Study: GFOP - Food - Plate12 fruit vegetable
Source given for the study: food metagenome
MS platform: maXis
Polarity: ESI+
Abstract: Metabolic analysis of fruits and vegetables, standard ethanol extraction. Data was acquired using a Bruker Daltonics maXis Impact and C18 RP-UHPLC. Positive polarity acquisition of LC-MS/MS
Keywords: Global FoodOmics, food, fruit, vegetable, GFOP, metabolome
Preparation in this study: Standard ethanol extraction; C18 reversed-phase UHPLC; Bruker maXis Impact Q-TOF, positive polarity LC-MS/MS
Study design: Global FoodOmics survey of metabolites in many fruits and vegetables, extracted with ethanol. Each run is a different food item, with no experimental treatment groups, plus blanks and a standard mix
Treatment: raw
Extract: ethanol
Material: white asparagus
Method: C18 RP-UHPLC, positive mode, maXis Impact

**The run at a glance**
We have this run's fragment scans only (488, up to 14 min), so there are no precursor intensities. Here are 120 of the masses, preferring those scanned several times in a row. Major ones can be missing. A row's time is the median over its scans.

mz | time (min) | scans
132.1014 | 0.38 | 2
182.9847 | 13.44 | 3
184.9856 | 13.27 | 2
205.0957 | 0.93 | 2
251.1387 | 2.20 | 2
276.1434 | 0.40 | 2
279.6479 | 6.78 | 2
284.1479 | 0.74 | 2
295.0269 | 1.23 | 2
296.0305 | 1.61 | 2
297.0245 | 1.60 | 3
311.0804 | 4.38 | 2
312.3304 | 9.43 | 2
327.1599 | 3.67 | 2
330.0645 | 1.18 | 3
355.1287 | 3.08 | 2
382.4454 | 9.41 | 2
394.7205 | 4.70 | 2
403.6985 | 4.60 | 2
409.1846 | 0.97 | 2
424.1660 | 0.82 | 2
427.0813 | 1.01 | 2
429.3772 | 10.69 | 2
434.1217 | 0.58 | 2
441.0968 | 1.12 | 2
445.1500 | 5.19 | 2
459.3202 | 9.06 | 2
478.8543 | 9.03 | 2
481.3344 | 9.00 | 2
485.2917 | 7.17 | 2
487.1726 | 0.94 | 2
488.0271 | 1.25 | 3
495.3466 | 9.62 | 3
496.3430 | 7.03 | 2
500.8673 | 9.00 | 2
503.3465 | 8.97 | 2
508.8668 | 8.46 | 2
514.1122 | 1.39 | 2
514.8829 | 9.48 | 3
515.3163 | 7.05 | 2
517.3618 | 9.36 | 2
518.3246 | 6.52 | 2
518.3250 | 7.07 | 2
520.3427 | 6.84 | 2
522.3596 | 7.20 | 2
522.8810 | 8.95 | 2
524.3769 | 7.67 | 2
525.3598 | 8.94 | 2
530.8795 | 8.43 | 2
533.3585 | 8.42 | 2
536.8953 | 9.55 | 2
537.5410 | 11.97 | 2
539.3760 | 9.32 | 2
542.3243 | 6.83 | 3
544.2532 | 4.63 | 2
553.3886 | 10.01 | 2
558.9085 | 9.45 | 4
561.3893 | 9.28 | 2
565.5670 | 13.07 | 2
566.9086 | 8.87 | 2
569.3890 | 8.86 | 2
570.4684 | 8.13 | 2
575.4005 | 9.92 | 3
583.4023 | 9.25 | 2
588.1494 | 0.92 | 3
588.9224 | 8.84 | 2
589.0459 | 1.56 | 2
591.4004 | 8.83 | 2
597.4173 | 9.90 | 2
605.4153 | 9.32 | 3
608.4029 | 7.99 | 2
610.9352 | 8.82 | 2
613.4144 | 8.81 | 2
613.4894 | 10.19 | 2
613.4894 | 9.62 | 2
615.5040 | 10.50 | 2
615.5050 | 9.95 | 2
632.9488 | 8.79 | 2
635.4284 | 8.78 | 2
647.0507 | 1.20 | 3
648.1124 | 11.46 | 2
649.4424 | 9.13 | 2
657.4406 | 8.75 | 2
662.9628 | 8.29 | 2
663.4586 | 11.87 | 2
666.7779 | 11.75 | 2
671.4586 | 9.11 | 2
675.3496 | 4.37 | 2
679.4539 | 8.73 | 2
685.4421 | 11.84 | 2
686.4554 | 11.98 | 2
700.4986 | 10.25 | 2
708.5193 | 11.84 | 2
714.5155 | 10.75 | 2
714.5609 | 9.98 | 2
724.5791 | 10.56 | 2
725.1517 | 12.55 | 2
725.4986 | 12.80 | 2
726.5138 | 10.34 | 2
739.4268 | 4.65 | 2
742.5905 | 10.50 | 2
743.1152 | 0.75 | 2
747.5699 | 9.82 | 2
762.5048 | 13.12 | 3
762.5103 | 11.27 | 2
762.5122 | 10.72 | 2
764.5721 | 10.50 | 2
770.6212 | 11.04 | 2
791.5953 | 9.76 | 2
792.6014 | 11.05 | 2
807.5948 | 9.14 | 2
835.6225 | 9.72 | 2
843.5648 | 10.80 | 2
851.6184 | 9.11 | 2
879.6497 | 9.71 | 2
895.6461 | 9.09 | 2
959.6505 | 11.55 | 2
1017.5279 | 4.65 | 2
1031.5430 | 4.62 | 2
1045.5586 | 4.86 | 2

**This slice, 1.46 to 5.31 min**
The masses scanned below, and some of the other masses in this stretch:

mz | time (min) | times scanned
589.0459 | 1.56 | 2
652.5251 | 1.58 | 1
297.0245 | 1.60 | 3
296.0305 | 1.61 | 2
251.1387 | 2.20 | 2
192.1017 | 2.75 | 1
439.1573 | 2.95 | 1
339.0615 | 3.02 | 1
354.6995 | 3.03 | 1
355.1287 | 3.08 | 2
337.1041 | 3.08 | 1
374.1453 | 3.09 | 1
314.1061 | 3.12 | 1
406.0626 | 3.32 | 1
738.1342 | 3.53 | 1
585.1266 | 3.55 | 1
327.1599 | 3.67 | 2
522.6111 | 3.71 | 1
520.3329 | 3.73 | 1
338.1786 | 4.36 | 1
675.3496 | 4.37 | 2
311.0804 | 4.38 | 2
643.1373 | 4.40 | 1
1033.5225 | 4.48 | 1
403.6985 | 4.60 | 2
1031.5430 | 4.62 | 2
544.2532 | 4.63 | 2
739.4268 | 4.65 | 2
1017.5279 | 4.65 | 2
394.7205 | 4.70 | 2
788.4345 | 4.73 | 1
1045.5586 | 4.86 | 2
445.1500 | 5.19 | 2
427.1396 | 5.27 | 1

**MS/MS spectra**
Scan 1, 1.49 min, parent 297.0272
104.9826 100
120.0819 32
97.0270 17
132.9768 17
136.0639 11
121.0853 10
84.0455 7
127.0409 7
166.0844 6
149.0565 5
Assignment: Tentatively Ensulizole, O=S(=O)(O)c1ccc2nc(-c3ccccc3)[nH]c2c1 (C13H10N2O3S, [M+Na]+). Another ion of the same compound would help confirm this. (p = 0.63).
Peaks: 84.0455: C4H6NO+

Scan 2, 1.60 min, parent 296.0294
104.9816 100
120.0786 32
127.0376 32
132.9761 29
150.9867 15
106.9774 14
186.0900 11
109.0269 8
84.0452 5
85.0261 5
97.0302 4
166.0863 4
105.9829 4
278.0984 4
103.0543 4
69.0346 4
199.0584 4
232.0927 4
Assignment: Candidate ion formulas, none certain: C5H16NO9P2+, score 0.25. Fragments with one fitting formula: 84.0452 C4H6NO+.

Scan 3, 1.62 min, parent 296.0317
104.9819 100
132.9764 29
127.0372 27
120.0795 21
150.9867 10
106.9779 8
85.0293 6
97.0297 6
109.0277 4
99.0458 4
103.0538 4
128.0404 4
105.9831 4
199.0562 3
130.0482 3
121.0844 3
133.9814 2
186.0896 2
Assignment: Ion formula probably C14H11KNO4+. Another ion of the same compound would help confirm this.

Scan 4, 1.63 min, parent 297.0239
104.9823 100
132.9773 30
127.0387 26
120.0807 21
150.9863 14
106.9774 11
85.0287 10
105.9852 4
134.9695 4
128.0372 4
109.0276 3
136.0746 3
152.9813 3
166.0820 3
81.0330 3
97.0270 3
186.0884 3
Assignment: Candidate ion formulas, none certain: C6H15KN2O7P+, score 0.08. Fragments with one fitting formula: 85.0287 C4H5O2+.

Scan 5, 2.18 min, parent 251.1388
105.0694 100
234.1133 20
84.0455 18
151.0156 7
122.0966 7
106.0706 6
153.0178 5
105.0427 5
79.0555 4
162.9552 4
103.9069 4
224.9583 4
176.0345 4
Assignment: C13H19N2O3+; most likely C13H18N2O3 as [M+H]+. No structure assigned. (p = 0.94). Class: Carboxylic acids and derivatives.
Peaks: 79.0555: C6H7+; 84.0455: C4H6NO+; 105.0694: C8H9+; 122.0966: C8H12N+; 234.1133: C13H16NO3+ loss of NH3
Ranked candidates for C13H18N2O3 [M+H]+: 2-amino-5-oxo-5-(2-phenylethylamino)pentanoic acid, NC(CCC(=O)NCCc1ccccc1)C(=O)O (in silico) (0.23); not listed (0.77)

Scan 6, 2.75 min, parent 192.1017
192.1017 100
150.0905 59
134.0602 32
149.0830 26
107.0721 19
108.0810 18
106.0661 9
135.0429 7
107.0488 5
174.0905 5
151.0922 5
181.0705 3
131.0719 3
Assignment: Composition C11H14NO2+; not identified further. (p = 1.00). Class: Pyridines and derivatives.
Peaks: 106.0661: C7H8N+ loss of C4H6O2; 107.0488: C7H7O+ loss of C4H7NO; 108.0810: C7H10N+ loss of C4H4O2; 134.0602: C8H8NO+ loss of C3H6O; 135.0429: C8H7O2+ loss of C3H7N; 150.0905: C9H12NO+ loss of C2H2O; 174.0905: C11H12NO+ loss of H2O; 192.1017: precursor

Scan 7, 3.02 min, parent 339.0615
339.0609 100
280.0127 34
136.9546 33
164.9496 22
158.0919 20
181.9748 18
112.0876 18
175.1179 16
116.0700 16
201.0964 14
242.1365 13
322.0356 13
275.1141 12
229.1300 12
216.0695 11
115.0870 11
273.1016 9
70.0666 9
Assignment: Candidate ion formulas, none certain: C9H15N4O8S+, score 0.25; C9H17N4O6P2+, score 0.16. Precursor loses NH3 to 322.0356. Fragments with one fitting formula: 116.0700 C5H10NO2+, 115.0870 C5H11N2O+, 70.0666 C4H8N+.

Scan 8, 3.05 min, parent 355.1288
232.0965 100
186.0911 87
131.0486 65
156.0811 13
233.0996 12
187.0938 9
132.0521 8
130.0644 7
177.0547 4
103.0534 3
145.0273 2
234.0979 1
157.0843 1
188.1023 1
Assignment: Composition C19H19N2O5+; not identified further. (p = 0.97). Class: Carboxylic acids and derivatives.
Peaks: 130.0644: C9H8N+; 131.0486: C9H7O+; 156.0811: C11H10N+; 186.0911: C12H12NO+; 232.0965: C13H14NO3+
Ranked candidates for C19H19N2O5 [M]+: O=C(C=Cc1ccccc1)NC(CC[n+]1cccc(C(=O)O)c1)C(=O)O (in silico) (0.21); not listed (0.79)

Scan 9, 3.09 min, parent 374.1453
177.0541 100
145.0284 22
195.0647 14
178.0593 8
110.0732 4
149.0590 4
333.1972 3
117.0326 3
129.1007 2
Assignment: [M+NH4]+ of C16H20O9; a weak lead is COc1cc(C=CC(=O)O)ccc1OC1OC(CO)C(O)C(O)C1O or something close to it. (p = 0.59). Class: Organooxygen compounds.
Peaks: 145.0284: C9H5O2+; 149.0590: C9H9O2+; 177.0541: C10H9O3+; 195.0647: C10H11O4+

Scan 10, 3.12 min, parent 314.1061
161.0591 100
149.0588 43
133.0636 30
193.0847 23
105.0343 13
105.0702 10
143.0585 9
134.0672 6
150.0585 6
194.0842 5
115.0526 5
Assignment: Composition C14H20NO5S+; not identified further. (p = 0.99).
Peaks: 105.0343: C7H5O+; 105.0702: C8H9+; 115.0526: C9H7+; 133.0636: C9H9O+; 149.0588: C9H9O2+; 150.0585: C5H12NO2S+; 161.0591: C10H9O2+; 193.0847: C11H13O3+; 194.0842: C7H16NO3S+

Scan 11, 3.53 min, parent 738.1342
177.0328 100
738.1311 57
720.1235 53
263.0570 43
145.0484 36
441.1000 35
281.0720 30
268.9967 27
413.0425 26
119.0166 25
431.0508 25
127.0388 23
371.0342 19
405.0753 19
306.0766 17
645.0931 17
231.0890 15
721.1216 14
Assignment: Best formula C25H30F3NO21 as [M+H]+; not identified further.
Peaks: 720.1235: C25H29F3NO20+ loss of H2O; 738.1311: precursor

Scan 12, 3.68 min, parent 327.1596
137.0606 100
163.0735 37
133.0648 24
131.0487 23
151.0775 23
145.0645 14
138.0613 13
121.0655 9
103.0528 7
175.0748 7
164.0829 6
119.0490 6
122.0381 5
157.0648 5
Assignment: Composition C20H23O4+; not identified further. (p = 1.00).
Peaks: 103.0528: C8H7+; 119.0490: C8H7O+; 121.0655: C8H9O+; 131.0487: C9H7O+; 133.0648: C9H9O+; 137.0606: C8H9O2+; 145.0645: C10H9O+; 157.0648: C11H9O+; 163.0735: C10H11O2+; 175.0748: C11H11O2+

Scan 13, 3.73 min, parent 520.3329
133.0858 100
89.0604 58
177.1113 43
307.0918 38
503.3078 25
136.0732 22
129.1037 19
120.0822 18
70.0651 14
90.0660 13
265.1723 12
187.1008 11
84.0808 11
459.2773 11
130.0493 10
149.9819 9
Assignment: Best structure, with high confidence: undecaethylene glycol, OCCOCCOCCOCCOCCOCCOCCOCCOCCOCCOCCO (C22H46O12, [M+NH4]+). (p = 0.90). Class: Organooxygen compounds.
Peaks: 89.0604: C4H9O2+ (*CCOCCO); 133.0858: C6H13O3+ (*CCOCCOCCO); 177.1113: C8H17O4+ (*CCOCCOCCOCCO); 459.2773: C20H43O11+ (*OCCOCCOCCOCCOCCOCCOCCOCCOCCOCCO); 503.3078: C22H47O12+ loss of NH3
Ranked candidates for C22H46O12 [M+NH4]+: undecaethylene glycol, OCCOCCOCCOCCOCCOCCOCCOCCOCCOCCOCCO (0.90); not listed (0.10)

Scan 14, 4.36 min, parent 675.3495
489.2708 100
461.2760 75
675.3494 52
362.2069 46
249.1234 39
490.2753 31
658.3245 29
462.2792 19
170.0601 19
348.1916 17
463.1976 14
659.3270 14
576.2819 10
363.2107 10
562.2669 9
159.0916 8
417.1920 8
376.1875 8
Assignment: Candidate ion formulas, none certain: C35H51N2O11+, score 0.33; C41H47N4O5+, score 0.11. Precursor loses NH3 to 658.3245.

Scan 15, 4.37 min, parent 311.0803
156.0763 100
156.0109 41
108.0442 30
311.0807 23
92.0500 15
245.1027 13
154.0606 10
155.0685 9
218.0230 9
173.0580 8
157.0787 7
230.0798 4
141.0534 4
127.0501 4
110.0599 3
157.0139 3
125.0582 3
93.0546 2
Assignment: Likely Sulfadimethoxine, COc1cc(NS(=O)(=O)c2ccc(N)cc2)nc(OC)n1 (C12H14N4O4S, [M+H]+). (p = 0.79). Class: Benzene and substituted derivatives.
Peaks: 92.0500: C6H6N+ (*c1ccc(N)cc1); 108.0442: C6H6NO+; 154.0606: C6H8N3O2+ (*Nc1cc(OC)nc(OC)n1); 156.0109: C6H6NO2S+ (*S(=O)(=O)c1ccc(N)cc1); 156.0763: C6H10N3O2+ (*Nc1cc(OC)nc(OC)n1); 218.0230: C6H8N3O4S+ (*S(=O)(=O)Nc1cc(OC)nc(OC)n1); 245.1027: C12H13N4O2+ loss of H2O2S; 311.0807: precursor
Ranked candidates for C12H14N4O4S [M+H]+: Sulfadimethoxine, COc1cc(NS(=O)(=O)c2ccc(N)cc2)nc(OC)n1 (0.79); sulphamoprine, COc1cc(OC)nc(NS(=O)(=O)c2ccc(N)cc2)n1 (0.09); Sulfadoxine, COc1ncnc(NS(=O)(=O)c2ccc(N)cc2)c1OC (0.05); not listed (0.07)

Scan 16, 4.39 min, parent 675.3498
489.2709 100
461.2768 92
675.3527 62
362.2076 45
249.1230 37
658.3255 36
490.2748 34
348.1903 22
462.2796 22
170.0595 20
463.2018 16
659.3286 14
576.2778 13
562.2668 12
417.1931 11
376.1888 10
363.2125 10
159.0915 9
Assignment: Candidate ion formulas, none certain: C35H51N2O11+, score 0.28. Precursor loses NH3 to 658.3255.

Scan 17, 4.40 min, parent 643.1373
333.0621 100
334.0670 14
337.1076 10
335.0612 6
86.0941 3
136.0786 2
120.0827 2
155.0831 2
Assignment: Appears at about the same time as scan 15, and the two masses fit one molecule, C12H14N4O4S, as [M+H]+ there and [2M+Na]+ here. The ion is then C24H28N8NaO8S2+.

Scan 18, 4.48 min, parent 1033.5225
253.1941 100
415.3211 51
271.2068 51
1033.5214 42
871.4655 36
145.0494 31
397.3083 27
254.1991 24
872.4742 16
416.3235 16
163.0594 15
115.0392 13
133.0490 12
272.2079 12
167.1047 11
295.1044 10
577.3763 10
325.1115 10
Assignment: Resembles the [M+H]+ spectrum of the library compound (CC1CCC2(OC1)OC1CC3C4CCC5CC(OC6OC(CO)C(OC7OC(COC8OCC(O)C(O)C8O)C(OC8OC(CO)C(O)C(O)C8O)C(O)C7O)C(O)C6O)CCC5(C)C4CCC3(C)C1C2C, m/z 1035.5371); the precursor differs by -H2. Likely C50H80O22, observed as [M+H]+. The link is tentative.
Peaks: 115.0392: C5H7O3+; 133.0490: C5H9O4+; 145.0494: C6H9O4+; 163.0594: C6H11O5+; 253.1941: C19H25+; 271.2068: C19H27O+; 295.1044: C11H19O9+; 325.1115: C12H21O10+; 397.3083: C27H41O2+; 415.3211: C27H43O3+; 577.3763: C33H53O8+; 1033.5214: precursor

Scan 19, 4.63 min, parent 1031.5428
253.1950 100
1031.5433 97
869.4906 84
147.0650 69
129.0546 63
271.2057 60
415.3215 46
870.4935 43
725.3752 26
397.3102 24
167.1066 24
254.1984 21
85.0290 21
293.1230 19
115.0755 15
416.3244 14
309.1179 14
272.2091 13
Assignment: Composition C51H83O21+; not identified further. (p = 1.00). Class: Steroids and steroid derivatives.
Peaks: 85.0290: C4H5O2+; 115.0755: C6H11O2+; 129.0546: C6H9O3+; 147.0650: C6H11O4+; 167.1066: C10H15O2+; 253.1950: C19H25+; 271.2057: C19H27O+; 293.1230: C12H21O8+; 309.1179: C12H21O9+; 397.3102: C27H41O2+; 415.3215: C27H43O3+; 1031.5433: precursor

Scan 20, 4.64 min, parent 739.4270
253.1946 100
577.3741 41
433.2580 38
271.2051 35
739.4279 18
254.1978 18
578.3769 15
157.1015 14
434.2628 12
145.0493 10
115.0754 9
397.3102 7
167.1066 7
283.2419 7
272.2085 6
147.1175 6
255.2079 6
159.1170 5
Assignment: [M+H-H2O]+ of C39H64O14; a weak lead is CC(CCC1(O)OC2CC3C4CC=C5CC(OC6OC(CO)C(O)C(O)C6O)CCC5(C)C4CCC3(C)C2C1C)COC1OC(CO)C(O)C(O)C1O or something close to it. (p = 0.51). Class: Steroids and steroid derivatives.
Peaks: 115.0754: C6H11O2+; 145.0493: C6H9O4+; 147.1175: C11H15+; 157.1015: C12H13+; 159.1170: C12H15+; 167.1066: C10H15O2+; 253.1946: C19H25+; 255.2079: C19H27+; 271.2051: C19H27O+; 283.2419: C21H31+; 397.3102: C27H41O2+; 433.2580: C25H37O6+; 577.3741: C33H53O8+; 739.4279: precursor
Ranked candidates: CC(CCC1(O)OC2CC3C4CC=C5CC(OC6OC(CO)C(O)C(O)C6O)CCC5(C)C4CCC3(C)C2C1C)COC1OC(CO)C(O)C(O)C1O as [M+H-H2O]+ (0.13); Funkioside C, CC1CCC2(OC1)OC1CC3C4CC=C5CC(OC6OC(CO)C(OC7OC(CO)C(O)C(O)C7O)C(O)C6O)CCC5(C)C4CCC3(C)C1C2C as [M+H]+ (0.13); Melongoside F, CC1CCC2(OC1)OC1CC3C4CC=C5CC(OC6OC(CO)C(O)C(O)C6OC6OC(CO)C(O)C(O)C6O)CCC5(C)C4CCC3(C)C1C2C as [M+H]+ (0.07); CC1CCC2(OC1)OC1CC3C4CC=C5CC(OC6OC(CO)C(O)C(OC7OC(CO)C(O)C(O)C7O)C6O)CCC5(C)C4CCC3(C)C1C2C as [M+H]+ (0.04); not listed (0.63)

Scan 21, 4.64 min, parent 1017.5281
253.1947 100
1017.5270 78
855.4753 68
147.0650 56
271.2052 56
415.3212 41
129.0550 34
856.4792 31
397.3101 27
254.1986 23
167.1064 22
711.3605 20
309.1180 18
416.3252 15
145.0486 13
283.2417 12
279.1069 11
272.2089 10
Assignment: [M+H-H2O]+ of C50H82O22; a weak lead is Parisaponin I, CC(CCC1(O)OC2CC3C4CC=C5CC(OC6OC(CO)C(OC7OC(CO)C(O)C7O)C(O)C6OC6OC(C)C(O)C(O)C6O)CCC5(C)C4CCC3(C)C2C1C)COC1OC(CO)C(O)C(O)C1O or something close to it. (p = 0.52). Class: Steroids and steroid derivatives.
Peaks: 129.0550: C6H9O3+; 145.0486: C6H9O4+; 147.0650: C6H11O4+; 167.1064: C10H15O2+; 253.1947: C19H25+; 271.2052: C19H27O+; 279.1069: C11H19O8+; 283.2417: C21H31+; 309.1180: C12H21O9+; 397.3101: C27H41O2+; 415.3212: C27H43O3+; 1017.5270: precursor

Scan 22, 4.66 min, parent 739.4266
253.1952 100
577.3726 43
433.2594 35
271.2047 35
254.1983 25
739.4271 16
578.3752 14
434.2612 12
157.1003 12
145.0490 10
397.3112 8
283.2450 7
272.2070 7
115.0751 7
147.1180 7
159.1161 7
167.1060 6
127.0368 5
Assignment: [M+H-H2O]+ of C39H64O14; a weak lead is CC(CCC1(O)OC2CC3C4CC=C5CC(OC6OC(CO)C(O)C(O)C6O)CCC5(C)C4CCC3(C)C2C1C)COC1OC(CO)C(O)C(O)C1O or something close to it. (p = 0.51). Class: Steroids and steroid derivatives.
Peaks: 115.0751: C6H11O2+; 145.0490: C6H9O4+; 147.1180: C11H15+; 157.1003: C12H13+; 159.1161: C12H15+; 167.1060: C10H15O2+; 253.1952: C19H25+; 271.2047: C19H27O+; 397.3112: C27H41O2+; 433.2594: C25H37O6+; 577.3726: C33H53O8+; 739.4271: precursor
Ranked candidates: CC(CCC1(O)OC2CC3C4CC=C5CC(OC6OC(CO)C(O)C(O)C6O)CCC5(C)C4CCC3(C)C2C1C)COC1OC(CO)C(O)C(O)C1O as [M+H-H2O]+ (0.13); Funkioside C, CC1CCC2(OC1)OC1CC3C4CC=C5CC(OC6OC(CO)C(OC7OC(CO)C(O)C(O)C7O)C(O)C6O)CCC5(C)C4CCC3(C)C1C2C as [M+H]+ (0.13); Melongoside F, CC1CCC2(OC1)OC1CC3C4CC=C5CC(OC6OC(CO)C(O)C(O)C6OC6OC(CO)C(O)C(O)C6O)CCC5(C)C4CCC3(C)C1C2C as [M+H]+ (0.07); CC1CCC2(OC1)OC1CC3C4CC=C5CC(OC6OC(CO)C(O)C(OC7OC(CO)C(O)C(O)C7O)C6O)CCC5(C)C4CCC3(C)C1C2C as [M+H]+ (0.04); not listed (0.63)

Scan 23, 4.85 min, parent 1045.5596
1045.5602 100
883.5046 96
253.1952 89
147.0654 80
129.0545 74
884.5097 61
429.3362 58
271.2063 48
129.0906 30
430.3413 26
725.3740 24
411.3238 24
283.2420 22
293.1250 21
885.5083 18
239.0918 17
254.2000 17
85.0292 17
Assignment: C52H85O21+; most likely C52H86O22 as [M+H-H2O]+. No structure assigned. (p = 0.86). Class: Steroids and steroid derivatives.
Peaks: 85.0292: C4H5O2+; 129.0545: C6H9O3+; 129.0906: C7H13O2+; 147.0654: C6H11O4+; 239.0918: C12H15O5+; 253.1952: C19H25+; 271.2063: C19H27O+; 283.2420: C21H31+; 293.1250: C12H21O8+; 411.3238: C28H43O2+; 429.3362: C28H45O3+; 883.5046: C46H75O16+; 1045.5602: precursor
Ranked candidates for C52H86O22 [M+H-H2O]+: CC(CCCC1(O)OC2CC3C4CC=C5CC(OC6OC(CO)C(OC7OC(C)C(O)C(O)C7O)C(O)C6OC6OC(C)C(O)C(O)C6O)CCC5(C)C4CCC3(C)C2C1C)COC1OC(CO)C(O)C(O)C1O (0.07); Methylprotodioscin, COC1(CCC(C)COC2OC(CO)C(O)C(O)C2O)OC2CC3C4CC=C5CC(OC6OC(CO)C(OC7OC(C)C(O)C(O)C7O)C(O)C6OC6OC(C)C(O)C(O)C6O)CCC5(C)C4CCC3(C)C2C1C (0.06); not listed (0.87)

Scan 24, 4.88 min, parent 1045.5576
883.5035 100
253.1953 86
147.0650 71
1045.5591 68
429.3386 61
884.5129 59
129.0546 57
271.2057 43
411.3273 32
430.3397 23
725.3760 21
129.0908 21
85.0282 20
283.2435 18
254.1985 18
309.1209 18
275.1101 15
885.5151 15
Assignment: C52H85O21+; most likely C52H86O22 as [M+H-H2O]+. No structure assigned. (p = 0.86). Class: Steroids and steroid derivatives.
Peaks: 85.0282: C4H5O2+; 129.0546: C6H9O3+; 129.0908: C7H13O2+; 147.0650: C6H11O4+; 253.1953: C19H25+; 271.2057: C19H27O+; 275.1101: C12H19O7+; 283.2435: C21H31+; 309.1209: C12H21O9+; 411.3273: C28H43O2+; 429.3386: C28H45O3+; 883.5035: C46H75O16+; 1045.5591: precursor
Ranked candidates for C52H86O22 [M+H-H2O]+: CC(CCCC1(O)OC2CC3C4CC=C5CC(OC6OC(CO)C(OC7OC(C)C(O)C(O)C7O)C(O)C6OC6OC(C)C(O)C(O)C6O)CCC5(C)C4CCC3(C)C2C1C)COC1OC(CO)C(O)C(O)C1O (0.07); Methylprotodioscin, COC1(CCC(C)COC2OC(CO)C(O)C(O)C2O)OC2CC3C4CC=C5CC(OC6OC(CO)C(OC7OC(C)C(O)C(O)C7O)C(O)C6OC6OC(C)C(O)C(O)C6O)CCC5(C)C4CCC3(C)C2C1C (0.06); not listed (0.87)

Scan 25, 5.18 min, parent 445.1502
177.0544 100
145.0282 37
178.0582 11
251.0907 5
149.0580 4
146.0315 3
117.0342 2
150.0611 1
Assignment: Tentatively Diferuloyl glycerol, COc1cc(C=CC(=O)OCC(O)COC(=O)C=Cc2ccc(O)c(OC)c2)ccc1O (C23H24O9, [M+H]+). (p = 0.61). Class: Cinnamic acids and derivatives.
Peaks: 145.0282: C9H5O2+; 149.0580: C9H9O2+; 177.0544: C10H9O3+; 251.0907: C13H15O5+
Ranked candidates for C23H24O9 [M+H]+: Diferuloyl glycerol, COc1cc(C=CC(=O)OCC(O)COC(=O)C=Cc2ccc(O)c(OC)c2)ccc1O (0.61); 1,2-diferuloyl-glycerol, COc1cc(C=CC(=O)OCC(CO)OC(=O)C=Cc2ccc(O)c(OC)c2)ccc1O (0.26); not listed (0.13)

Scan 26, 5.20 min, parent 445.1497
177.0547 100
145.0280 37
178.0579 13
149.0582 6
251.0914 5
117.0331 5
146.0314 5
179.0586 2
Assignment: Tentatively Diferuloyl glycerol, COc1cc(C=CC(=O)OCC(O)COC(=O)C=Cc2ccc(O)c(OC)c2)ccc1O (C23H24O9, [M+H]+). (p = 0.61). Class: Cinnamic acids and derivatives.
Peaks: 117.0331: C8H5O+; 145.0280: C9H5O2+; 149.0582: C9H9O2+; 177.0547: C10H9O3+; 251.0914: C13H15O5+
Ranked candidates for C23H24O9 [M+H]+: Diferuloyl glycerol, COc1cc(C=CC(=O)OCC(O)COC(=O)C=Cc2ccc(O)c(OC)c2)ccc1O (0.61); 1,2-diferuloyl-glycerol, COc1cc(C=CC(=O)OCC(CO)OC(=O)C=Cc2ccc(O)c(OC)c2)ccc1O (0.26); not listed (0.13)

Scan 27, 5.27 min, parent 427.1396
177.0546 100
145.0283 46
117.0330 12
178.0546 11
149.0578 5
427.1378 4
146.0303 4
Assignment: Ion formula probably C23H23O8+. (p = 0.84).
Peaks: 117.0330: C8H5O+; 145.0283: C9H5O2+; 149.0578: C9H9O2+; 177.0546: C10H9O3+; 427.1378: precursor
Ranked candidates: Diferuloyl glycerol, COc1cc(C=CC(=O)OCC(O)COC(=O)C=Cc2ccc(O)c(OC)c2)ccc1O as [M+H-H2O]+ (0.24); COc1cc(C=CC(=O)C(CC(=O)O)=C(O)C=Cc2ccc(O)c(OC)c2)ccc1O as [M+H]+ (0.05); 1,2-diferuloyl-glycerol, COc1cc(C=CC(=O)OCC(CO)OC(=O)C=Cc2ccc(O)c(OC)c2)ccc1O as [M+H-H2O]+ (0.04); not listed (0.67)

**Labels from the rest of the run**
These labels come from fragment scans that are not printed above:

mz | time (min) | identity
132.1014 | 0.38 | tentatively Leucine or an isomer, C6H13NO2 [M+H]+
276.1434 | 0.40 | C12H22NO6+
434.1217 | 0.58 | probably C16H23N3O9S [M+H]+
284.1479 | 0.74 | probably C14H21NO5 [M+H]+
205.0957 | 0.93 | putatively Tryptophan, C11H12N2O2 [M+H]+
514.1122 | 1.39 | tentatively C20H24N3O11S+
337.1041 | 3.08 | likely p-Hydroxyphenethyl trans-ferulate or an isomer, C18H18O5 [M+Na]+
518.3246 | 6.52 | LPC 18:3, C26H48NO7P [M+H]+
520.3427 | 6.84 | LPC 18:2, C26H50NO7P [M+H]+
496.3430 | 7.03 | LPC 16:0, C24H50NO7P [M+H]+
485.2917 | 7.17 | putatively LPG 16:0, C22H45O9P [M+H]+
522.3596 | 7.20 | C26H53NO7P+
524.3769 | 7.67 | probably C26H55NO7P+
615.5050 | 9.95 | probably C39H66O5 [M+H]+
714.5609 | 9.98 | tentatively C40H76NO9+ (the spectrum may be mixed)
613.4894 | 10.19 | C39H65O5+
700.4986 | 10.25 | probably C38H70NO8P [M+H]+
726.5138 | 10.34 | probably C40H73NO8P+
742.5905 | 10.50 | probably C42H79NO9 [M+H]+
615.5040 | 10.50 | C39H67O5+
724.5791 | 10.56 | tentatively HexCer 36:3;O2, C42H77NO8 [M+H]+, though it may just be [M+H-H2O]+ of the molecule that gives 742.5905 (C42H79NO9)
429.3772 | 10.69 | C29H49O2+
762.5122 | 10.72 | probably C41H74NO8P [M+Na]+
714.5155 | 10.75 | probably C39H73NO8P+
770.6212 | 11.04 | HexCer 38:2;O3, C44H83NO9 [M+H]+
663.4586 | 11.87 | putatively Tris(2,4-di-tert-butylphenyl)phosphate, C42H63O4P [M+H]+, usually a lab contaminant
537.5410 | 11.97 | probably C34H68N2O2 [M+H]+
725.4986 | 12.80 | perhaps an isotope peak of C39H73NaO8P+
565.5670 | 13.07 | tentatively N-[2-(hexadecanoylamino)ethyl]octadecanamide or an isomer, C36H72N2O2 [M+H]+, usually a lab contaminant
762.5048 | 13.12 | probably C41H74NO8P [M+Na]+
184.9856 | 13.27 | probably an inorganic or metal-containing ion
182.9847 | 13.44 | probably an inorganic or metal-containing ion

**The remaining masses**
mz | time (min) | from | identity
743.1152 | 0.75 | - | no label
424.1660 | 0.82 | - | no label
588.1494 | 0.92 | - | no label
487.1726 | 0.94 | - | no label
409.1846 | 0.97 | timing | probably [2M+H]+ of the molecule that gives 205.0957 (putatively Tryptophan)
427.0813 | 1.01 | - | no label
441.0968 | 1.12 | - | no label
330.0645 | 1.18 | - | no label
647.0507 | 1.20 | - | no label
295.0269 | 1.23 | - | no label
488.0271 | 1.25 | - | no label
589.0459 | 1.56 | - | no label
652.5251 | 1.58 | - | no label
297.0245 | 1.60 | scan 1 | tentatively Ensulizole, C13H10N2O3S [M+Na]+, usually a lab contaminant
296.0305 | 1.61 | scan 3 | tentatively C14H11KNO4+
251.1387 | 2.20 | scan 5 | probably C13H18N2O3 [M+H]+
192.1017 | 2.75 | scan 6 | C11H14NO2+
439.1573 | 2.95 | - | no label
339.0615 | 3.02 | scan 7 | no label
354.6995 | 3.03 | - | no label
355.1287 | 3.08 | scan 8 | C19H19N2O5+
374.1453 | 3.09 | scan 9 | tentatively COc1cc(C=CC(=O)O)ccc1OC1OC(CO)C(O)C(O)C1O or an isomer, C16H20O9 [M+NH4]+
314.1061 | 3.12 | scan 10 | C14H20NO5S+
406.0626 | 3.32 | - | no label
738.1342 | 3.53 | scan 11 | probably C25H30F3NO21 [M+H]+
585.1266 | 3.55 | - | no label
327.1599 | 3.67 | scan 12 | C20H23O4+
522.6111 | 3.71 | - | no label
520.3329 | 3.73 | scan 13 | undecaethylene glycol, C22H46O12 [M+NH4]+, usually a lab contaminant
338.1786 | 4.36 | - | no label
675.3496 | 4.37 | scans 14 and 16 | no label
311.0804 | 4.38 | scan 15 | likely Sulfadimethoxine, C12H14N4O4S [M+H]+, often an added standard
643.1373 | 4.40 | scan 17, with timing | probably [2M+Na]+ of the molecule that gives 311.0804 (likely Sulfadimethoxine), often an added standard
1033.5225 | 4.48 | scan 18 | probably C50H80O22 [M+H]+
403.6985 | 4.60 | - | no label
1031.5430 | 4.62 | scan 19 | C51H83O21+
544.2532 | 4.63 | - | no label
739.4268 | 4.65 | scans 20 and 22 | tentatively CC(CCC1(O)OC2CC3C4CC=C5CC(OC6OC(CO)C(O)C(O)C6O)CCC5(C)C4CCC3(C)C2C1C)COC1OC(CO)C(O)C(O)C1O or an isomer, C39H64O14 [M+H-H2O]+
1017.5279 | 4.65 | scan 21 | tentatively Parisaponin I or an isomer, C50H82O22 [M+H-H2O]+
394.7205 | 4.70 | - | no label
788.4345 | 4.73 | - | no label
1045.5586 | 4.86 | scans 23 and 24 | probably C52H86O22 [M+H-H2O]+
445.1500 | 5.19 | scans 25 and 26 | tentatively Diferuloyl glycerol, C23H24O9 [M+H]+
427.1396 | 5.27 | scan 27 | tentatively C23H23O8+
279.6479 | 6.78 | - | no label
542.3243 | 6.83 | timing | probably [M+Na]+ of the molecule that gives 520.3427 (LPC 18:2)
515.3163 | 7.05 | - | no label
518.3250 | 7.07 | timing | probably [M+Na]+ of the molecule that gives 496.3430 (LPC 16:0)
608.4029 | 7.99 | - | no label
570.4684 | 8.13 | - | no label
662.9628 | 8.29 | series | probably a PEG-type polymer or detergent, one of a series 44.026 Da apart in neutral mass
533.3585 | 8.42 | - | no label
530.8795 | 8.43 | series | probably a PEG-type polymer or detergent, one of a series 44.026 Da apart in neutral mass
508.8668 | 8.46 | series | probably a PEG-type polymer or detergent, one of a series 44.026 Da apart in neutral mass
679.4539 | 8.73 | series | probably a PEG-type polymer or detergent, one of a series 44.026 Da apart in neutral mass
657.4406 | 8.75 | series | probably a PEG-type polymer or detergent, one of a series 44.026 Da apart in neutral mass
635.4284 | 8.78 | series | probably a PEG-type polymer or detergent, one of a series 44.026 Da apart in neutral mass
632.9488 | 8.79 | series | probably a PEG-type polymer or detergent, one of a series 44.026 Da apart in neutral mass
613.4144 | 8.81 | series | probably a PEG-type polymer or detergent, one of a series 44.026 Da apart in neutral mass
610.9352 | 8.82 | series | probably a PEG-type polymer or detergent, one of a series 44.026 Da apart in neutral mass
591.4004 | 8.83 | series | probably a PEG-type polymer or detergent, one of a series 44.026 Da apart in neutral mass
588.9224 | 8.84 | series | probably a PEG-type polymer or detergent, one of a series 44.026 Da apart in neutral mass
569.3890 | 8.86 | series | probably a PEG-type polymer or detergent, one of a series 44.026 Da apart in neutral mass
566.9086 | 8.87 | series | probably a PEG-type polymer or detergent, one of a series 44.026 Da apart in neutral mass
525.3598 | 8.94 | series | probably a PEG-type polymer or detergent, one of a series 44.026 Da apart in neutral mass
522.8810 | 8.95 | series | probably a PEG-type polymer or detergent, one of a series 44.026 Da apart in neutral mass
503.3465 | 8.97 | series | probably a PEG-type polymer or detergent, one of a series 44.026 Da apart in neutral mass
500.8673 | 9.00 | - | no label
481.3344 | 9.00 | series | probably a PEG-type polymer or detergent, one of a series 44.026 Da apart in neutral mass
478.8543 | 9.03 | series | probably a PEG-type polymer or detergent, one of a series 44.026 Da apart in neutral mass
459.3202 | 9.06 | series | probably a PEG-type polymer or detergent, one of a series 44.026 Da apart in neutral mass
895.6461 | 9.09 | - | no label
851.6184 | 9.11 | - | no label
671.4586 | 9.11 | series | probably a PEG-type polymer or detergent, one of a series 44.026 Da apart in neutral mass
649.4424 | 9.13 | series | probably a PEG-type polymer or detergent, one of a series 44.026 Da apart in neutral mass
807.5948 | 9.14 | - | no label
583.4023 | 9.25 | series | probably a PEG-type polymer or detergent, one of a series 44.026 Da apart in neutral mass
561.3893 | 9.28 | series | probably a PEG-type polymer or detergent, one of a series 44.026 Da apart in neutral mass
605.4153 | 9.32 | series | probably a PEG-type polymer or detergent, one of a series 44.026 Da apart in neutral mass
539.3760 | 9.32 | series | probably a PEG-type polymer or detergent, one of a series 44.026 Da apart in neutral mass
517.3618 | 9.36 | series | probably a PEG-type polymer or detergent, one of a series 44.026 Da apart in neutral mass
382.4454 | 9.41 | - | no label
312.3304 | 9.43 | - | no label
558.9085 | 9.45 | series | probably a PEG-type polymer or detergent, one of a series 44.026 Da apart in neutral mass
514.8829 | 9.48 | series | probably a PEG-type polymer or detergent, one of a series 44.026 Da apart in neutral mass
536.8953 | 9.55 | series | probably a PEG-type polymer or detergent, one of a series 44.026 Da apart in neutral mass
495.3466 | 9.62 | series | probably a PEG-type polymer or detergent, one of a series 44.026 Da apart in neutral mass
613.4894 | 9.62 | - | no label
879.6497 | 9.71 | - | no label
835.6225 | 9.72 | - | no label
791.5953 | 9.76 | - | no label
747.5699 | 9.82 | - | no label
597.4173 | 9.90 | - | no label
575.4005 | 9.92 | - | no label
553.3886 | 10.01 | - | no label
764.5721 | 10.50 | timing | probably [M+Na]+ of the molecule that gives 742.5905 (C42H79NO9)
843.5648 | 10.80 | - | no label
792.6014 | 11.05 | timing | probably [M+Na]+ of the molecule that gives 770.6212 (HexCer 38:2;O3)
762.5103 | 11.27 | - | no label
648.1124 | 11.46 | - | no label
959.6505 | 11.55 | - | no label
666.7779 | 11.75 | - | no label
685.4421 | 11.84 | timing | probably [M+Na]+ of the molecule that gives 663.4586 (putatively Tris(2,4-di-tert-butylphenyl)phosphate), usually a lab contaminant
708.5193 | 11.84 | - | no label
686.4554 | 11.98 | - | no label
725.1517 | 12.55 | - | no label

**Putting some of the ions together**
- At 0.93 min, 2 masses probably come from one molecule, putatively Tryptophan (C11H12N2O2): 205.0957 [M+H]+ and 409.1846 [2M+H]+.
- At 4.38 min, 2 masses probably come from one molecule, likely Sulfadimethoxine (C12H14N4O4S), often an added standard: 311.0804 [M+H]+ and 643.1373 [2M+Na]+.
- At 6.84 min, 2 masses probably come from one molecule, LPC 18:2 (C26H50NO7P): 520.3427 [M+H]+ and 542.3243 [M+Na]+.
- At 7.03 min, 2 masses probably come from one molecule, LPC 16:0 (C24H50NO7P): 496.3430 [M+H]+ and 518.3250 [M+Na]+.
- At 10.50 min, 2 masses probably come from one molecule, C42H79NO9: 742.5905 [M+H]+ and 764.5721 [M+Na]+.
- At 11.04 min, 2 masses probably come from one molecule, HexCer 38:2;O3 (C44H83NO9): 770.6212 [M+H]+ and 792.6014 [M+Na]+.
- At 11.87 min, 2 masses probably come from one molecule, putatively Tris(2,4-di-tert-butylphenyl)phosphate (C42H63O4P), usually a lab contaminant: 663.4586 [M+H]+ and 685.4421 [M+Na]+.